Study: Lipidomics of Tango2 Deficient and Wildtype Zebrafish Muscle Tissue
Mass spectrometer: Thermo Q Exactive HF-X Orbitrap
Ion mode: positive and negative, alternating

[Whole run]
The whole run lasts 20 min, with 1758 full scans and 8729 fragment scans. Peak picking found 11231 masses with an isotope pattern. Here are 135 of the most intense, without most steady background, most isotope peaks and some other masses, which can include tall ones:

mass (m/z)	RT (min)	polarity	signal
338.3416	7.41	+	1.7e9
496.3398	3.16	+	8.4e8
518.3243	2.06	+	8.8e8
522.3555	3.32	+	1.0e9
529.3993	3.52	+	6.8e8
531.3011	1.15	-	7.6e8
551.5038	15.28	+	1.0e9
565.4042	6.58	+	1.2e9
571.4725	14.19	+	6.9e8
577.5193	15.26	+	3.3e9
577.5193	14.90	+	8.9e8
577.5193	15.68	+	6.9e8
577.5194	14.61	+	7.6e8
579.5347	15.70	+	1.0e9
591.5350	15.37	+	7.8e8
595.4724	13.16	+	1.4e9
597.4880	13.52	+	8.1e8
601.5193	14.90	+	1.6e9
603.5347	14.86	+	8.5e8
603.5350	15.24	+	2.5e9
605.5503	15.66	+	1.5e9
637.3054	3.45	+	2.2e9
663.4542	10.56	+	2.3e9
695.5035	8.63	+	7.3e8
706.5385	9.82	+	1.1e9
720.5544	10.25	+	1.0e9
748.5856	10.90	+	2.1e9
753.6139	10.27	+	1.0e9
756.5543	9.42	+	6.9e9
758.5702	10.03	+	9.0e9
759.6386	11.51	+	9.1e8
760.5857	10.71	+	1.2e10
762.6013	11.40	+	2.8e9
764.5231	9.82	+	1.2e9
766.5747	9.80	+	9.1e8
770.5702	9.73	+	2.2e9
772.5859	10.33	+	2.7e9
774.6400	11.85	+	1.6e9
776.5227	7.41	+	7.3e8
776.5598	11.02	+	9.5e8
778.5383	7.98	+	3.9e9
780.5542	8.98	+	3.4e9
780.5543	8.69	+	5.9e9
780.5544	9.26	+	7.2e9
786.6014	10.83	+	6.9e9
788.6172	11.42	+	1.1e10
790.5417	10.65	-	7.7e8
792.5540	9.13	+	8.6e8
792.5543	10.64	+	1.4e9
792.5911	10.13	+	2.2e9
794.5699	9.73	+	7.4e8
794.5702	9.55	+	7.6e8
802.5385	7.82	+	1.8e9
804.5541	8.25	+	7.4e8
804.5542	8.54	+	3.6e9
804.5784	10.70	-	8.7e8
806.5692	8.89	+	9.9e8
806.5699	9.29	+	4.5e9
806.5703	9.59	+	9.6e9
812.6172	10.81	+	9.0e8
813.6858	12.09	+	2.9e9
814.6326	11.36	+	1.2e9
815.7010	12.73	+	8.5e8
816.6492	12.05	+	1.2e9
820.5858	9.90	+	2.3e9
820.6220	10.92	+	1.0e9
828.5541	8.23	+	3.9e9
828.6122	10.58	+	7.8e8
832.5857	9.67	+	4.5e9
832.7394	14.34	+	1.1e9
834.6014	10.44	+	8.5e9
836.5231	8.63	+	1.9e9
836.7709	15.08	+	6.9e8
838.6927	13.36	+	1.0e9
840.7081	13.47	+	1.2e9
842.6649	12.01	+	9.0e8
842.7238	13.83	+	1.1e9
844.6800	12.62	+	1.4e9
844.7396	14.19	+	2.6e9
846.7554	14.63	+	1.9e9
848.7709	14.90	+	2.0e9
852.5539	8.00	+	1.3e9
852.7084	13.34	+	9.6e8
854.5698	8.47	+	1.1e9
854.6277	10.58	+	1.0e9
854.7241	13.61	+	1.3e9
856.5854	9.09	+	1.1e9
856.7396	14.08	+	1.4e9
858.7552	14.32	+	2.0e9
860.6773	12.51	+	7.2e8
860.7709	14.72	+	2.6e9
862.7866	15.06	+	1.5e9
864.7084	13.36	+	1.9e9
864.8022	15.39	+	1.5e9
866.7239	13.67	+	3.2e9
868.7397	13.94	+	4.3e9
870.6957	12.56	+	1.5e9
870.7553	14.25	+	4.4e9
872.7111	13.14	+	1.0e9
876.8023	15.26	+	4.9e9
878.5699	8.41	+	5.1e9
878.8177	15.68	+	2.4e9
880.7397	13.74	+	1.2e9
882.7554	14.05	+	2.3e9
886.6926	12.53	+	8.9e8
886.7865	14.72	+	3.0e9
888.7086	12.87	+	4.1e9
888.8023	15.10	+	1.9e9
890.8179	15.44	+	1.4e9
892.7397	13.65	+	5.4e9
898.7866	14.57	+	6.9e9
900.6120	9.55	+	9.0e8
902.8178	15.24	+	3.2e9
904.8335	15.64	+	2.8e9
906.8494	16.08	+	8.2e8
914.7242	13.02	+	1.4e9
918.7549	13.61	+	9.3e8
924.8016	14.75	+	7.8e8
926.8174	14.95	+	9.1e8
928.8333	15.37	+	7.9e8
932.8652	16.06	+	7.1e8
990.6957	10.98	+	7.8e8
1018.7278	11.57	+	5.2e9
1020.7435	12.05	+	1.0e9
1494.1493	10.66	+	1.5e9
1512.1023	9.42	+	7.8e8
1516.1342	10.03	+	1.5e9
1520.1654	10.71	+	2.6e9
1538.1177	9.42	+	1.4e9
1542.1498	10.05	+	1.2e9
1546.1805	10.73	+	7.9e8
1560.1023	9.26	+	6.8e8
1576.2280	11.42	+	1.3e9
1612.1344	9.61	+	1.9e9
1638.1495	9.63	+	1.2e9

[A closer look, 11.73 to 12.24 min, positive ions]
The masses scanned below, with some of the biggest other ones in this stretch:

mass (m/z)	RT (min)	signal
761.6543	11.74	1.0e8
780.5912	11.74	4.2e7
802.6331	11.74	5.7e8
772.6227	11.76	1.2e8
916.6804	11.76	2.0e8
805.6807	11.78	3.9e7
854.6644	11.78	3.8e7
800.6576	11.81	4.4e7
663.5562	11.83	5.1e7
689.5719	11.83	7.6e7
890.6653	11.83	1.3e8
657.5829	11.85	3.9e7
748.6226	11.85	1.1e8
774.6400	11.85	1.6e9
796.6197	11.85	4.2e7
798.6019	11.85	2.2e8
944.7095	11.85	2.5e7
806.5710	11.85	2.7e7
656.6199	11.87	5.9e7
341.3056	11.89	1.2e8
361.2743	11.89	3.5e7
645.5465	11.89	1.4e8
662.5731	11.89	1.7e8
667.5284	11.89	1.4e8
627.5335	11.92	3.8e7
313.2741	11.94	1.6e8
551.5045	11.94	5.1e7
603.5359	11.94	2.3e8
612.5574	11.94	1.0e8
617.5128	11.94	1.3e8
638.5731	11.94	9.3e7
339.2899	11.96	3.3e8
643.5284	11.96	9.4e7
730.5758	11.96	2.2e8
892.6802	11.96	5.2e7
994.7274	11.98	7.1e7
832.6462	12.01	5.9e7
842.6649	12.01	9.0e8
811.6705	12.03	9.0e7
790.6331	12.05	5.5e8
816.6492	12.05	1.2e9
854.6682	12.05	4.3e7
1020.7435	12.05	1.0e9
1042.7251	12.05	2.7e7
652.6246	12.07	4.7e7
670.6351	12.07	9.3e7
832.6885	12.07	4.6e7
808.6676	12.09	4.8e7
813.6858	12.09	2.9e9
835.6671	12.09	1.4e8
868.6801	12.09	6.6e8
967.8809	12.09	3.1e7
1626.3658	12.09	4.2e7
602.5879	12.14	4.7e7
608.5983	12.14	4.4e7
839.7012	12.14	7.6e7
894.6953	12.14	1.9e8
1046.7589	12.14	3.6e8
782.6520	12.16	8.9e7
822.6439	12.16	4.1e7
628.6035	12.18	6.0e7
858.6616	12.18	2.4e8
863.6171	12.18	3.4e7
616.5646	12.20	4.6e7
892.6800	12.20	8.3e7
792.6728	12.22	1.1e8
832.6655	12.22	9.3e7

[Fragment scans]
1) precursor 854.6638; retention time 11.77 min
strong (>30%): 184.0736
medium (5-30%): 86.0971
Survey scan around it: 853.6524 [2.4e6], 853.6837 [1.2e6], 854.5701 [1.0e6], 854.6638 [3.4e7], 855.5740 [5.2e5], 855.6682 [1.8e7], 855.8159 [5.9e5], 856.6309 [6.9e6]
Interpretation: Best ion formula, uncertain: C49H93NO8P+.
Peaks: 86.0971 C5H12N+; 184.0736 C5H15NO4P+

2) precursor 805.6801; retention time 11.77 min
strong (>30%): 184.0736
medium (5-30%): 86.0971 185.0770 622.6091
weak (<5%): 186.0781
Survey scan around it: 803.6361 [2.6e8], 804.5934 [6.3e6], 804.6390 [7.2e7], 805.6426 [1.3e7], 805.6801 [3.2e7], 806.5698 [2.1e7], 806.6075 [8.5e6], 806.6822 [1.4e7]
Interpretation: Best ion formula, uncertain: C45H94N2O7P+.
Peaks: 86.0971 C5H12N+; 184.0736 C5H15NO4P+

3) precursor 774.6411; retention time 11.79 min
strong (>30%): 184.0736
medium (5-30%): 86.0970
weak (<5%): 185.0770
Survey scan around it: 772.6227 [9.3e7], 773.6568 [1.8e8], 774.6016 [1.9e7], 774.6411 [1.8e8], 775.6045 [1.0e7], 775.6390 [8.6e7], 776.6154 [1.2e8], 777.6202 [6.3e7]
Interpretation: ether phosphatidylcholine; PC O-36:1; C44H88NO7P; [M+H]+.
Peaks: 86.0970 C5H12N+; 184.0736 C5H15NO4P+

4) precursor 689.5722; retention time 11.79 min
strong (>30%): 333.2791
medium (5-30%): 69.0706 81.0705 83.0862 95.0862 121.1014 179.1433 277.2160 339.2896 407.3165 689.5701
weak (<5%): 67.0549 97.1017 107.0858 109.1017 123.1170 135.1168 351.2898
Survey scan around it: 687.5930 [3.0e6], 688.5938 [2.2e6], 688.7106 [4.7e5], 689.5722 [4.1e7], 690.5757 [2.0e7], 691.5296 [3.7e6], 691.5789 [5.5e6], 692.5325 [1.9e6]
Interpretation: Best ion formula, uncertain: C43H77O6+.
Peaks: 69.0706 C5H9+; 81.0705 C6H9+; 83.0862 C6H11+; 95.0862 C7H11+; 97.1017 C7H13+; 109.1017 C8H13+; 121.1014 C9H13+; 179.1433 C12H19O+; 333.2791 C22H37O2+; 339.2896 C21H39O3+; 351.2898 C22H39O3+; 407.3165 C25H43O4+; 689.5701 C43H77O6+ (precursor)

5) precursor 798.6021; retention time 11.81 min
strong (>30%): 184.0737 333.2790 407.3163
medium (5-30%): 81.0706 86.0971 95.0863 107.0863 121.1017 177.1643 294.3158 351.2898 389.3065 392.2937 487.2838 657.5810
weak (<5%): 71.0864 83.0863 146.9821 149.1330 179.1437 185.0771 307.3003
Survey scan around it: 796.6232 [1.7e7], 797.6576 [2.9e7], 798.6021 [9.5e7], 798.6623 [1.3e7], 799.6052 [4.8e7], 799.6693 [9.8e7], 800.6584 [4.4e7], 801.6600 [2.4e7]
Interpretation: Best ion formula, uncertain: C45H85NO8P+. Likely class: Glycerophospholipids.
Peaks: 81.0706 C6H9+; 83.0863 C6H11+; 86.0971 C5H12N+; 95.0863 C7H11+; 107.0863 C8H11+; 121.1017 C9H13+; 177.1643 C13H21+; 179.1437 C12H19O+; 184.0737 C5H15NO4P+; 294.3158 C20H40N+; 351.2898 C22H39O3+; 389.3065 C25H41O3+; 392.2937 C20H43NO4P+; 407.3163 C25H43O4+; 487.2838 C25H44O7P+

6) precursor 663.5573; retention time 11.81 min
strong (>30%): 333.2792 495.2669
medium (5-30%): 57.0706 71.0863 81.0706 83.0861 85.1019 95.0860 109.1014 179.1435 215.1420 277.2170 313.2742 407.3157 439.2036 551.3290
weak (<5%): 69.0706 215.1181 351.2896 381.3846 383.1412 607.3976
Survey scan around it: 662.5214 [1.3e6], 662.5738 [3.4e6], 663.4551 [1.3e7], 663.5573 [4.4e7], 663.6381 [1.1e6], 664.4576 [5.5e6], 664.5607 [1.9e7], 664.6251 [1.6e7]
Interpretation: Best ion formula, uncertain: C41H75O6+.
Peaks: 57.0706 C4H9+; 71.0863 C5H11+; 81.0706 C6H9+; 83.0861 C6H11+; 85.1019 C6H13+; 95.0860 C7H11+; 109.1014 C8H13+; 179.1435 C12H19O+; 277.2170 C18H29O2+; 313.2742 C19H37O3+; 333.2792 C22H37O2+; 351.2896 C22H39O3+

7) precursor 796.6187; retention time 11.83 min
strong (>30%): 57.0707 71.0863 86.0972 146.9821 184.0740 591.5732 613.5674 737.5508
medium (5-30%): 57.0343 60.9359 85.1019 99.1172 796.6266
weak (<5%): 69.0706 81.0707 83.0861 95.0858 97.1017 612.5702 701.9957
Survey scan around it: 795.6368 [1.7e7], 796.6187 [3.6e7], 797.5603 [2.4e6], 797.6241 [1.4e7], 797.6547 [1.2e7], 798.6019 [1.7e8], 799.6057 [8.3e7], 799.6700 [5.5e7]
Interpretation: Appears at about the same time as scan 3, and the two masses fit one molecule, C44H88NO7P, as [M+H]+ there and [M+Na]+ here. So this ion is probably C44H88NNaO7P+.
Peaks: 57.0343 C3H5O+; 57.0707 C4H9+; 71.0863 C5H11+; 81.0707 C6H9+; 85.1019 C6H13+; 86.0972 C5H12N+; 97.1017 C7H13+; 99.1172 C7H15+; 146.9821 C2H5NaO4P+; 737.5508 C41H79NaO7P+ (C3H9N lost); 796.6266 C44H88NNaO7P+ (precursor)

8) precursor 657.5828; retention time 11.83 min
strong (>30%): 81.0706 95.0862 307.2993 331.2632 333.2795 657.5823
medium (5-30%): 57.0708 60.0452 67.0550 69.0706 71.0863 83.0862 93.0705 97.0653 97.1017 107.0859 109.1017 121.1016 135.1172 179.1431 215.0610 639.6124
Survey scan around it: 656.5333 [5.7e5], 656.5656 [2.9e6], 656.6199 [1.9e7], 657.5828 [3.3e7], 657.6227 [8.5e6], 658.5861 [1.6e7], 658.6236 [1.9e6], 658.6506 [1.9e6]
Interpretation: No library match. No formula scored well. Small ions: 135.1172 C10H15+, 121.1016 C9H13+, 109.1017 C8H13+, 107.0859 C8H11+, 97.1017 C7H13+, 97.0653 C6H9O+, 95.0862 C7H11+, 93.0705 C7H9+, 83.0862 C6H11+, 81.0706 C6H9+, 71.0863 C5H11+, 69.0706 C5H9+, 67.0550 C5H7+, 60.0452 C2H6NO+.

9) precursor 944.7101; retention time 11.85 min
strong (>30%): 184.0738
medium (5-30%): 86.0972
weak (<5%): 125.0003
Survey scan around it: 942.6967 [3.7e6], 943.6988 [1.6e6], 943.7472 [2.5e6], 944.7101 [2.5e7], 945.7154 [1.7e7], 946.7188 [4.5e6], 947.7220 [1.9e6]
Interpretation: C56H99NO8P+; most likely C56H98NO8P as [M+H]+. No structure assigned. Likely class: Glycerophospholipids.
Peaks: 86.0972 C5H12N+; 184.0738 C5H15NO4P+

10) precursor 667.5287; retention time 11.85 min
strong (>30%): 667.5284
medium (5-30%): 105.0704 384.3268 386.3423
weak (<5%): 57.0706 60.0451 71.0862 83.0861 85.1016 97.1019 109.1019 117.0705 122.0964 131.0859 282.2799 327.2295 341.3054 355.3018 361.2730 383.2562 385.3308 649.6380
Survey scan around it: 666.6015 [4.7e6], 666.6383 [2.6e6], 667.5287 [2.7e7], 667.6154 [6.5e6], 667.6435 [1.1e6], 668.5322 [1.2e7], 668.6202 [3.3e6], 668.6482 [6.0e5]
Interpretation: Composition C41H72NaO5+; not identified further. Another ion of the same compound would help confirm this.

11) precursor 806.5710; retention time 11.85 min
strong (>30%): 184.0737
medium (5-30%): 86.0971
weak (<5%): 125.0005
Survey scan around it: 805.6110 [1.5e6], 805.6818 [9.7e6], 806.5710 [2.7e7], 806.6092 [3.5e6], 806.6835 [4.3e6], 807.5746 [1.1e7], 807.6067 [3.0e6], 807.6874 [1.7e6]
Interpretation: Fragments are those of a phosphatidylcholine. Mass fits PC 38:6, C46H80NO8P, as [M+H]+.
Peaks: 86.0971 C5H12N+; 184.0737 C5H15NO4P+

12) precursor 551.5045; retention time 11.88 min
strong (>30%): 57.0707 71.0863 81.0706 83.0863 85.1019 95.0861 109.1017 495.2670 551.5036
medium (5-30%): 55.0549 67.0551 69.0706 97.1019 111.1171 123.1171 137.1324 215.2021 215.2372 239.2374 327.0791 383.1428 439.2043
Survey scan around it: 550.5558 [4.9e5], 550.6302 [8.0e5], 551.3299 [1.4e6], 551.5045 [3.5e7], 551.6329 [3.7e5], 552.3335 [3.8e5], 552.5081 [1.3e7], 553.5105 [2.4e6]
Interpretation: Best ion formula, uncertain: C35H67O4+.
Peaks: 55.0549 C4H7+; 57.0707 C4H9+; 67.0551 C5H7+; 69.0706 C5H9+; 71.0863 C5H11+; 81.0706 C6H9+; 83.0863 C6H11+; 85.1019 C6H13+; 95.0861 C7H11+; 97.1019 C7H13+; 109.1017 C8H13+; 111.1171 C8H15+; 123.1171 C9H15+; 137.1324 C10H17+; 215.2021 C13H27O2+; 215.2372 C14H31O+; 239.2374 C16H31O+; 551.5036 C35H67O4+ (precursor)

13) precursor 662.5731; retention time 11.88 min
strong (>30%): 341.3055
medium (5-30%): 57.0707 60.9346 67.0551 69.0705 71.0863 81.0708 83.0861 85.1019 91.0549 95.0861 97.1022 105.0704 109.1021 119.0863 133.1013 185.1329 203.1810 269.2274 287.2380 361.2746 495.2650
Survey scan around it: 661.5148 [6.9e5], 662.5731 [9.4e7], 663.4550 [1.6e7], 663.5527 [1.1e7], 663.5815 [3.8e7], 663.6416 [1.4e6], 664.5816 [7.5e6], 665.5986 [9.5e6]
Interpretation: Appears at about the same time as scan 10, and the two masses fit one molecule, C41H72O5, as [M+Na]+ there and [M+NH4]+ here. C41H72O5, [M+NH4]+: DG 18:0_20:4 or an isomer (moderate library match).
Peaks: 91.0549 C7H7+; 95.0861 C7H11+; 97.1022 C7H13+; 105.0704 C8H9+; 109.1021 C8H13+; 119.0863 C9H11+; 133.1013 C10H13+; 185.1329 C14H17+; 203.1810 C15H23+; 269.2274 C20H29+; 287.2380 C20H31O+; 341.3055 C21H41O3+; 361.2746 C23H37O3+

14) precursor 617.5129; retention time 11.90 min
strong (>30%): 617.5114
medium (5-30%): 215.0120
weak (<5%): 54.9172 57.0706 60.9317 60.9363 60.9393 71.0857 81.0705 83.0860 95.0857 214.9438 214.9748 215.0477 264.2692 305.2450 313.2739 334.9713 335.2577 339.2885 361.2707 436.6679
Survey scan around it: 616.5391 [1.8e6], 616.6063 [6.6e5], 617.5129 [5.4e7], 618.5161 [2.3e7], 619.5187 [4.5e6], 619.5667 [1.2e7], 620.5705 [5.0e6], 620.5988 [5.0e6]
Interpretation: Composition C37H70NaO5+; not identified further. Another ion of the same compound would help confirm this.

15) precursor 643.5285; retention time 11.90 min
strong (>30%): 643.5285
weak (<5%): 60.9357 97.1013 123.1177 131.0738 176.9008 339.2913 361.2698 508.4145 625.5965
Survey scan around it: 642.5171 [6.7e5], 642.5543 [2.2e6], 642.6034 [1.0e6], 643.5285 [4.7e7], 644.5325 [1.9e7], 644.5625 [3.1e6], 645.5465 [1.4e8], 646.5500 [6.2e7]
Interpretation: Best ion formula, uncertain: C39H72NaO5+.

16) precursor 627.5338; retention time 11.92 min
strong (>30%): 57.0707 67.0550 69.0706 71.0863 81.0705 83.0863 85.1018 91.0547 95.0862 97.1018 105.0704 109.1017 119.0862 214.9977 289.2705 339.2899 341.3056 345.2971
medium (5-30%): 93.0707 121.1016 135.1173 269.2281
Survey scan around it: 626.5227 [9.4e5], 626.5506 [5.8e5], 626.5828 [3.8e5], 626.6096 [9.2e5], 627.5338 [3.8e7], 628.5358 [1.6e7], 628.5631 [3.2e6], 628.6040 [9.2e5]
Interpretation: C41H71O4+; most likely C41H72O5 as [M+H-H2O]+. No structure assigned.
Peaks: 57.0707 C4H9+; 67.0550 C5H7+; 69.0706 C5H9+; 71.0863 C5H11+; 81.0705 C6H9+; 83.0863 C6H11+; 85.1018 C6H13+; 91.0547 C7H7+; 93.0707 C7H9+; 95.0862 C7H11+; 97.1018 C7H13+; 105.0704 C8H9+; 109.1017 C8H13+; 119.0862 C9H11+; 121.1016 C9H13+; 135.1173 C10H15+; 269.2281 C20H29+; 339.2899 C21H39O3+; 341.3056 C21H41O3+

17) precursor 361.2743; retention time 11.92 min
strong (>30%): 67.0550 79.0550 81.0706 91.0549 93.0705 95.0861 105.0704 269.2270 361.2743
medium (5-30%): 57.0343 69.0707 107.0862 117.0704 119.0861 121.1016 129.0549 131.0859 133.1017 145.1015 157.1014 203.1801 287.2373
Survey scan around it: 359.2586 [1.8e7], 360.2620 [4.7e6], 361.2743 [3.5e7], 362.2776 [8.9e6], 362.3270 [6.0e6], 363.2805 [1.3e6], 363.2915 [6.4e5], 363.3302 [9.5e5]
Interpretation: Elutes with scan 13, which has this ion among its fragments, so it may be a piece formed before the scan. Without that clue: C23H37O3+; most likely C23H36O3 as [M+H]+. No structure assigned. Likely class: Fatty Acyls.
Peaks: 57.0343 C3H5O+; 67.0550 C5H7+; 69.0707 C5H9+; 79.0550 C6H7+; 81.0706 C6H9+; 91.0549 C7H7+; 93.0705 C7H9+; 95.0861 C7H11+; 105.0704 C8H9+; 107.0862 C8H11+; 117.0704 C9H9+; 119.0861 C9H11+; 121.1016 C9H13+; 129.0549 C6H9O3+; 131.0859 C10H11+; 133.1017 C10H13+; 145.1015 C11H13+; 157.1014 C12H13+; 203.1801 C15H23+ (C8H14O3 lost); 269.2270 C20H29+ (C3H8O3 lost); 287.2373 C20H31O+ (C3H6O2 lost); 361.2743 C23H37O3+ (precursor)
Ranked candidates for C23H36O3 [M+H]+: O-Arachidonoyl Glycidol, CCCCCC=CCC=CCC=CCC=CCCCC(=O)OCC1CO1 (0.17); not listed (0.83)

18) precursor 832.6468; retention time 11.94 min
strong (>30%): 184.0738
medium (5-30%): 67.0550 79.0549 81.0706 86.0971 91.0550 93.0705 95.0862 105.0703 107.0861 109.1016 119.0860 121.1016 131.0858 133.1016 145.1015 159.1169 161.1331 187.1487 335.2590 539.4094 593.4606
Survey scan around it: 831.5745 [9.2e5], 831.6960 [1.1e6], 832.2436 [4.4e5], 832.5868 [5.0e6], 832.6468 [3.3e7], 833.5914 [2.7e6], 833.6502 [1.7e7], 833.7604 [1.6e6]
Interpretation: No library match. No formula scored well. Small ions: 161.1331 C12H17+, 159.1169 C12H15+, 145.1015 C11H13+, 133.1016 C10H13+, 131.0858 C10H11+, 121.1016 C9H13+, 119.0860 C9H11+, 109.1016 C8H13+, 107.0861 C8H11+, 105.0703 C8H9+, 95.0862 C7H11+, 93.0705 C7H9+, 91.0550 C7H7+, 86.0971 C5H12N+, 81.0706 C6H9+, 79.0549 C6H7+, 67.0550 C5H7+.

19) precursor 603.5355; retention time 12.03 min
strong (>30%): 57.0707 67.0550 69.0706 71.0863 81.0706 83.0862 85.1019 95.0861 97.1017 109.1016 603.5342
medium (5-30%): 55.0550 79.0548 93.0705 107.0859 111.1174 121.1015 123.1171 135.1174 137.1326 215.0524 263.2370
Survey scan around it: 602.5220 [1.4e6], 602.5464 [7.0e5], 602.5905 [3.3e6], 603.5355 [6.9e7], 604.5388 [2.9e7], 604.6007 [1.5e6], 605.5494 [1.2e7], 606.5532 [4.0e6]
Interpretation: Best ion formula, uncertain: C39H71O4+.
Peaks: 55.0550 C4H7+; 57.0707 C4H9+; 67.0550 C5H7+; 69.0706 C5H9+; 71.0863 C5H11+; 79.0548 C6H7+; 81.0706 C6H9+; 83.0862 C6H11+; 85.1019 C6H13+; 93.0705 C7H9+; 95.0861 C7H11+; 97.1017 C7H13+; 107.0859 C8H11+; 109.1016 C8H13+; 111.1174 C8H15+; 121.1015 C9H13+; 123.1171 C9H15+; 135.1174 C10H15+; 137.1326 C10H17+; 603.5342 C39H71O4+ (precursor)

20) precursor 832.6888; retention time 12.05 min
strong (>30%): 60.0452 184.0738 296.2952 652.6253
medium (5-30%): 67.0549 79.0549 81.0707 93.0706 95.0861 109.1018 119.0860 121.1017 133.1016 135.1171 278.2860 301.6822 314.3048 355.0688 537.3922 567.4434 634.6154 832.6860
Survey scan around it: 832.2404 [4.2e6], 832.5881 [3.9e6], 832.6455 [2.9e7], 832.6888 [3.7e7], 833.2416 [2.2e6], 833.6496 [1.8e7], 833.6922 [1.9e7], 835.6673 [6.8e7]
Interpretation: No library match. No formula scored well. Neutral losses: C6H12O6 to 652.6253. Small ions: 135.1171 C10H15+, 133.1016 C10H13+, 121.1017 C9H13+, 119.0860 C9H11+, 109.1018 C8H13+, 95.0861 C7H11+, 93.0706 C7H9+, 81.0707 C6H9+, 79.0549 C6H7+, 67.0549 C5H7+, 60.0452 C2H6NO+. The spectrum may be mixed.

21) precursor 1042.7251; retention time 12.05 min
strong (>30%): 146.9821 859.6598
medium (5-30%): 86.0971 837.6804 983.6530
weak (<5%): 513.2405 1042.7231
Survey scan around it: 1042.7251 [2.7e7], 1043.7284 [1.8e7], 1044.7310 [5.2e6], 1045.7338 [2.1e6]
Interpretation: Probably PC 54:11, C62H102NO8P, as [M+Na]+. Another ion of the same compound would help confirm this.
Peaks: 86.0971 C5H12N+; 146.9821 C2H5NaO4P+; 837.6804 C57H89O4+; 983.6530 C59H93NaO8P+ (C3H9N lost); 1042.7231 C62H102NNaO8P+ (precursor)

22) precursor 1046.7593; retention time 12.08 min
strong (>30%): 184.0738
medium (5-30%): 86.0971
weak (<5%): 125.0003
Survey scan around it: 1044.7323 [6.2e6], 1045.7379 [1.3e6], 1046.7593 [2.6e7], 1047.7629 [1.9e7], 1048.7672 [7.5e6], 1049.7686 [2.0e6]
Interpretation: Probably PC 56:12, C64H104NO8P, as [M+H]+.
Peaks: 86.0971 C5H12N+; 125.0003 C2H6O4P+; 184.0738 C5H15NO4P+

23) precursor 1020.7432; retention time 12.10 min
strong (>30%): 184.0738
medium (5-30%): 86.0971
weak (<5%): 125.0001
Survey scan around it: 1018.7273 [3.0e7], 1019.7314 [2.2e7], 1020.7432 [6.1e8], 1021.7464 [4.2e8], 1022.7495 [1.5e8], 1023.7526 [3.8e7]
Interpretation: Comes out with scan 21, and together they fit one molecule, C62H102NO8P, as [M+Na]+ there and [M+H]+ here. [M+H]+ of PC 54:11, C62H102NO8P.
Peaks: 86.0971 C5H12N+; 184.0738 C5H15NO4P+

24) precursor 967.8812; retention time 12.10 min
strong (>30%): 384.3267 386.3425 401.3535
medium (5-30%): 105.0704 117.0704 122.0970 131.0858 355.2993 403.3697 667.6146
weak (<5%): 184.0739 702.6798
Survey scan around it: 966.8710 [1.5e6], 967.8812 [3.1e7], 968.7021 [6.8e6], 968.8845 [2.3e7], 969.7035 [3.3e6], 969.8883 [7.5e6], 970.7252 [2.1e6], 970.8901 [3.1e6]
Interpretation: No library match. No formula scored well. Small ions: 131.0858 C10H11+, 122.0970 C8H12N+, 117.0704 C9H9+, 105.0704 C8H9+.

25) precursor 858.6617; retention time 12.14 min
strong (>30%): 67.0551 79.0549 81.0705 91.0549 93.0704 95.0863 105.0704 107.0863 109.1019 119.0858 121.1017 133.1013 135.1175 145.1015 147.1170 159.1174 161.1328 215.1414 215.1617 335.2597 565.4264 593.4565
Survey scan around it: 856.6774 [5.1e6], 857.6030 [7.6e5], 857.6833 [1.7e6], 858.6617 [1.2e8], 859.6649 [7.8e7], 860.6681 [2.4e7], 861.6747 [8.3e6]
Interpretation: triacylglycerol; TG 52:11; C55H84O6; [M+NH4]+.
Peaks: 67.0551 C5H7+; 79.0549 C6H7+; 81.0705 C6H9+; 91.0549 C7H7+; 93.0704 C7H9+; 95.0863 C7H11+; 105.0704 C8H9+; 107.0863 C8H11+; 109.1019 C8H13+; 119.0858 C9H11+; 121.1017 C9H13+; 133.1013 C10H13+; 135.1175 C10H15+; 145.1015 C11H13+; 147.1170 C11H15+; 159.1174 C12H15+; 161.1328 C12H17+; 335.2597 C21H35O3+; 565.4264 C37H57O4+

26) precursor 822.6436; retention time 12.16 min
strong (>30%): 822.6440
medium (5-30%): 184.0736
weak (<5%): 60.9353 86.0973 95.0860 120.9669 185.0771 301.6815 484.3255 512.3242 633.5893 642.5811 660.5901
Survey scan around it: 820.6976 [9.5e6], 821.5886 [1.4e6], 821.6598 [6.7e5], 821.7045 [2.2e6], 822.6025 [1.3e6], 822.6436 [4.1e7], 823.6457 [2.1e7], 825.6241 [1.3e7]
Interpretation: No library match. No formula scored well. Small ions: 95.0860 C7H11+, 86.0973 C5H12N+.

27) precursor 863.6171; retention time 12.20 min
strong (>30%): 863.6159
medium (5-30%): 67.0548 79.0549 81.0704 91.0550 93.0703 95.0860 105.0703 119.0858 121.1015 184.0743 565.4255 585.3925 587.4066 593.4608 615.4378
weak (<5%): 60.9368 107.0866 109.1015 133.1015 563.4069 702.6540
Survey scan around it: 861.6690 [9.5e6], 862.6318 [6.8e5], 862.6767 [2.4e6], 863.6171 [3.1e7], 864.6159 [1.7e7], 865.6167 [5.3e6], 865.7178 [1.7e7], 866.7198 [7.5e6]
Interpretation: Appears at about the same time as scan 25, and the two masses fit one molecule, C55H84O6, as [M+NH4]+ there and [M+Na]+ here. So this ion is probably C55H84NaO6+.
Peaks: 67.0548 C5H7+; 79.0549 C6H7+; 81.0704 C6H9+; 91.0550 C7H7+; 93.0703 C7H9+; 95.0860 C7H11+; 105.0703 C8H9+; 107.0866 C8H11+; 109.1015 C8H13+; 119.0858 C9H11+; 121.1015 C9H13+; 133.1015 C10H13+; 585.3925 C37H54NaO4+; 593.4608 C39H61O4+; 863.6159 C55H84NaO6+ (precursor)

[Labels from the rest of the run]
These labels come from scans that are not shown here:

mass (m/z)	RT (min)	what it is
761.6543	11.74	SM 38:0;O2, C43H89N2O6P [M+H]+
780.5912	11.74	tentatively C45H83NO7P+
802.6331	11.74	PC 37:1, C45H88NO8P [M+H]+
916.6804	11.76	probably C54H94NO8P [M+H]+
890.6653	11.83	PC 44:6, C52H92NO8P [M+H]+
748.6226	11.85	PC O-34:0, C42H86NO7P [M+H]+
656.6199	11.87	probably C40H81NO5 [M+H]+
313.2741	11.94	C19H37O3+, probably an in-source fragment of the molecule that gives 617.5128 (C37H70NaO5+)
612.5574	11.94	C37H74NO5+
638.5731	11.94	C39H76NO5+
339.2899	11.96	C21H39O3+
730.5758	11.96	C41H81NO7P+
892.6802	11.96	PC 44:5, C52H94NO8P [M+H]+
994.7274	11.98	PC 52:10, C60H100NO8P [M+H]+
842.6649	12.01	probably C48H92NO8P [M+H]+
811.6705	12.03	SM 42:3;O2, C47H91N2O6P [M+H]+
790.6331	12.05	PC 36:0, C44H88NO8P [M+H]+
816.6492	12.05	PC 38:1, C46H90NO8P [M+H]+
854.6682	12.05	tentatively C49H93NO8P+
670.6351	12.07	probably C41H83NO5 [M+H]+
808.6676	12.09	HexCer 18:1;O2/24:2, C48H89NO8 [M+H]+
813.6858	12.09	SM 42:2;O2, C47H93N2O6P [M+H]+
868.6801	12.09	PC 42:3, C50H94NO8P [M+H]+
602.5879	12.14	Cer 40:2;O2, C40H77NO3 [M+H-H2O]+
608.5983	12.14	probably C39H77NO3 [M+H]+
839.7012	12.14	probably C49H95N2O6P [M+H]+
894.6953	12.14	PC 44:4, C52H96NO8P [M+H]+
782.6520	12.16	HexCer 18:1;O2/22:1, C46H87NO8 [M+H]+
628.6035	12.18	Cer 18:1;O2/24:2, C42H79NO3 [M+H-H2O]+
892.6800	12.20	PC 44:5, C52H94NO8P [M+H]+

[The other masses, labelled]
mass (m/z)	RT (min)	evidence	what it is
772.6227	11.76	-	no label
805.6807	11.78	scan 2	tentatively C45H94N2O7P+
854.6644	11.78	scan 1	tentatively C49H93NO8P+
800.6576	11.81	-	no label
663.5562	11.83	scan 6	tentatively C41H75O6+
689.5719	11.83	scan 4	tentatively C43H77O6+
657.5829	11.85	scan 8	no label
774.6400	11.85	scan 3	PC O-36:1, C44H88NO7P [M+H]+
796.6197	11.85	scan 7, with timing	probably [M+Na]+ of the molecule that gives 774.6400 (PC O-36:1)
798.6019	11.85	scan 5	tentatively C45H85NO8P+
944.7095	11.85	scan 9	probably C56H98NO8P [M+H]+
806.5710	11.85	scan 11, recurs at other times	PC 38:6, C46H80NO8P [M+H]+ (perhaps background, or a peak's tail)
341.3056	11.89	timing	probably an in-source fragment of the molecule that gives 662.5731 (tentatively DG 18:0_20:4 or an isomer)
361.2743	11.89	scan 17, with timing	C23H37O3+, probably an in-source fragment of the molecule that gives 662.5731 (tentatively DG 18:0_20:4 or an isomer)
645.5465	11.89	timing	probably [M+H]+ of the molecule that gives 662.5731 (tentatively DG 18:0_20:4 or an isomer)
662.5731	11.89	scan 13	tentatively DG 18:0_20:4 or an isomer, C41H72O5 [M+NH4]+
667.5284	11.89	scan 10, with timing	probably [M+Na]+ of the molecule that gives 662.5731 (tentatively DG 18:0_20:4 or an isomer)
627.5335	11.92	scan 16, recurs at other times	probably C41H72O5 [M+H-H2O]+ (perhaps background, or a peak's tail)
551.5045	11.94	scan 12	tentatively C35H67O4+
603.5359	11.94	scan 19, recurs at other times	tentatively C39H71O4+ (perhaps background, or a peak's tail)
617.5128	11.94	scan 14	probably C37H70NaO5+
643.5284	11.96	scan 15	tentatively C39H72NaO5+
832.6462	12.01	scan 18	no label
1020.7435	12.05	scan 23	PC 54:11, C62H102NO8P [M+H]+
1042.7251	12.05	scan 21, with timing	probably [M+Na]+ of the molecule that gives 1020.7435 (PC 54:11)
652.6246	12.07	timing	probably [M+H-H2O]+ of the molecule that gives 670.6351 (C41H83NO5)
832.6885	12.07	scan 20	no label
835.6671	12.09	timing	probably [M+Na]+ of the molecule that gives 813.6858 (SM 42:2;O2)
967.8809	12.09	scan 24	no label
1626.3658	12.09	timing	probably [2M+H]+ of the molecule that gives 813.6858 (SM 42:2;O2)
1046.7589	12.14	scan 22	likely PC 56:12, C64H104NO8P [M+H]+
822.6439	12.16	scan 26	no label
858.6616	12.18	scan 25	TG 52:11, C55H84O6 [M+NH4]+
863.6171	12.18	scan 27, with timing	probably [M+Na]+ of the molecule that gives 858.6616 (TG 52:11)
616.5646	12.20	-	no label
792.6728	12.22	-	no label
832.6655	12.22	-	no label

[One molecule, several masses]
- At 11.85 min, 2 masses probably come from one molecule, PC O-36:1 (C44H88NO7P): 774.6400 [M+H]+ and 796.6197 [M+Na]+.
- At 11.89 min, 5 masses probably come from one molecule, tentatively DG 18:0_20:4 or an isomer (C41H72O5): 662.5731 [M+NH4]+, 645.5465 [M+H]+, 667.5284 [M+Na]+, 341.3056 fragment and 361.2743 fragment.
- At 12.05 min, 2 masses probably come from one molecule, PC 54:11 (C62H102NO8P): 1020.7435 [M+H]+ and 1042.7251 [M+Na]+.
- At 12.07 min, 2 masses probably come from one molecule, C41H83NO5: 670.6351 [M+H]+ and 652.6246 [M+H-H2O]+.
- At 12.09 min, 3 masses probably come from one molecule, SM 42:2;O2 (C47H93N2O6P): 813.6858 [M+H]+, 835.6671 [M+Na]+ and 1626.3658 [2M+H]+.
- At 12.18 min, 2 masses probably come from one molecule, TG 52:11 (C55H84O6): 858.6616 [M+NH4]+ and 863.6171 [M+Na]+.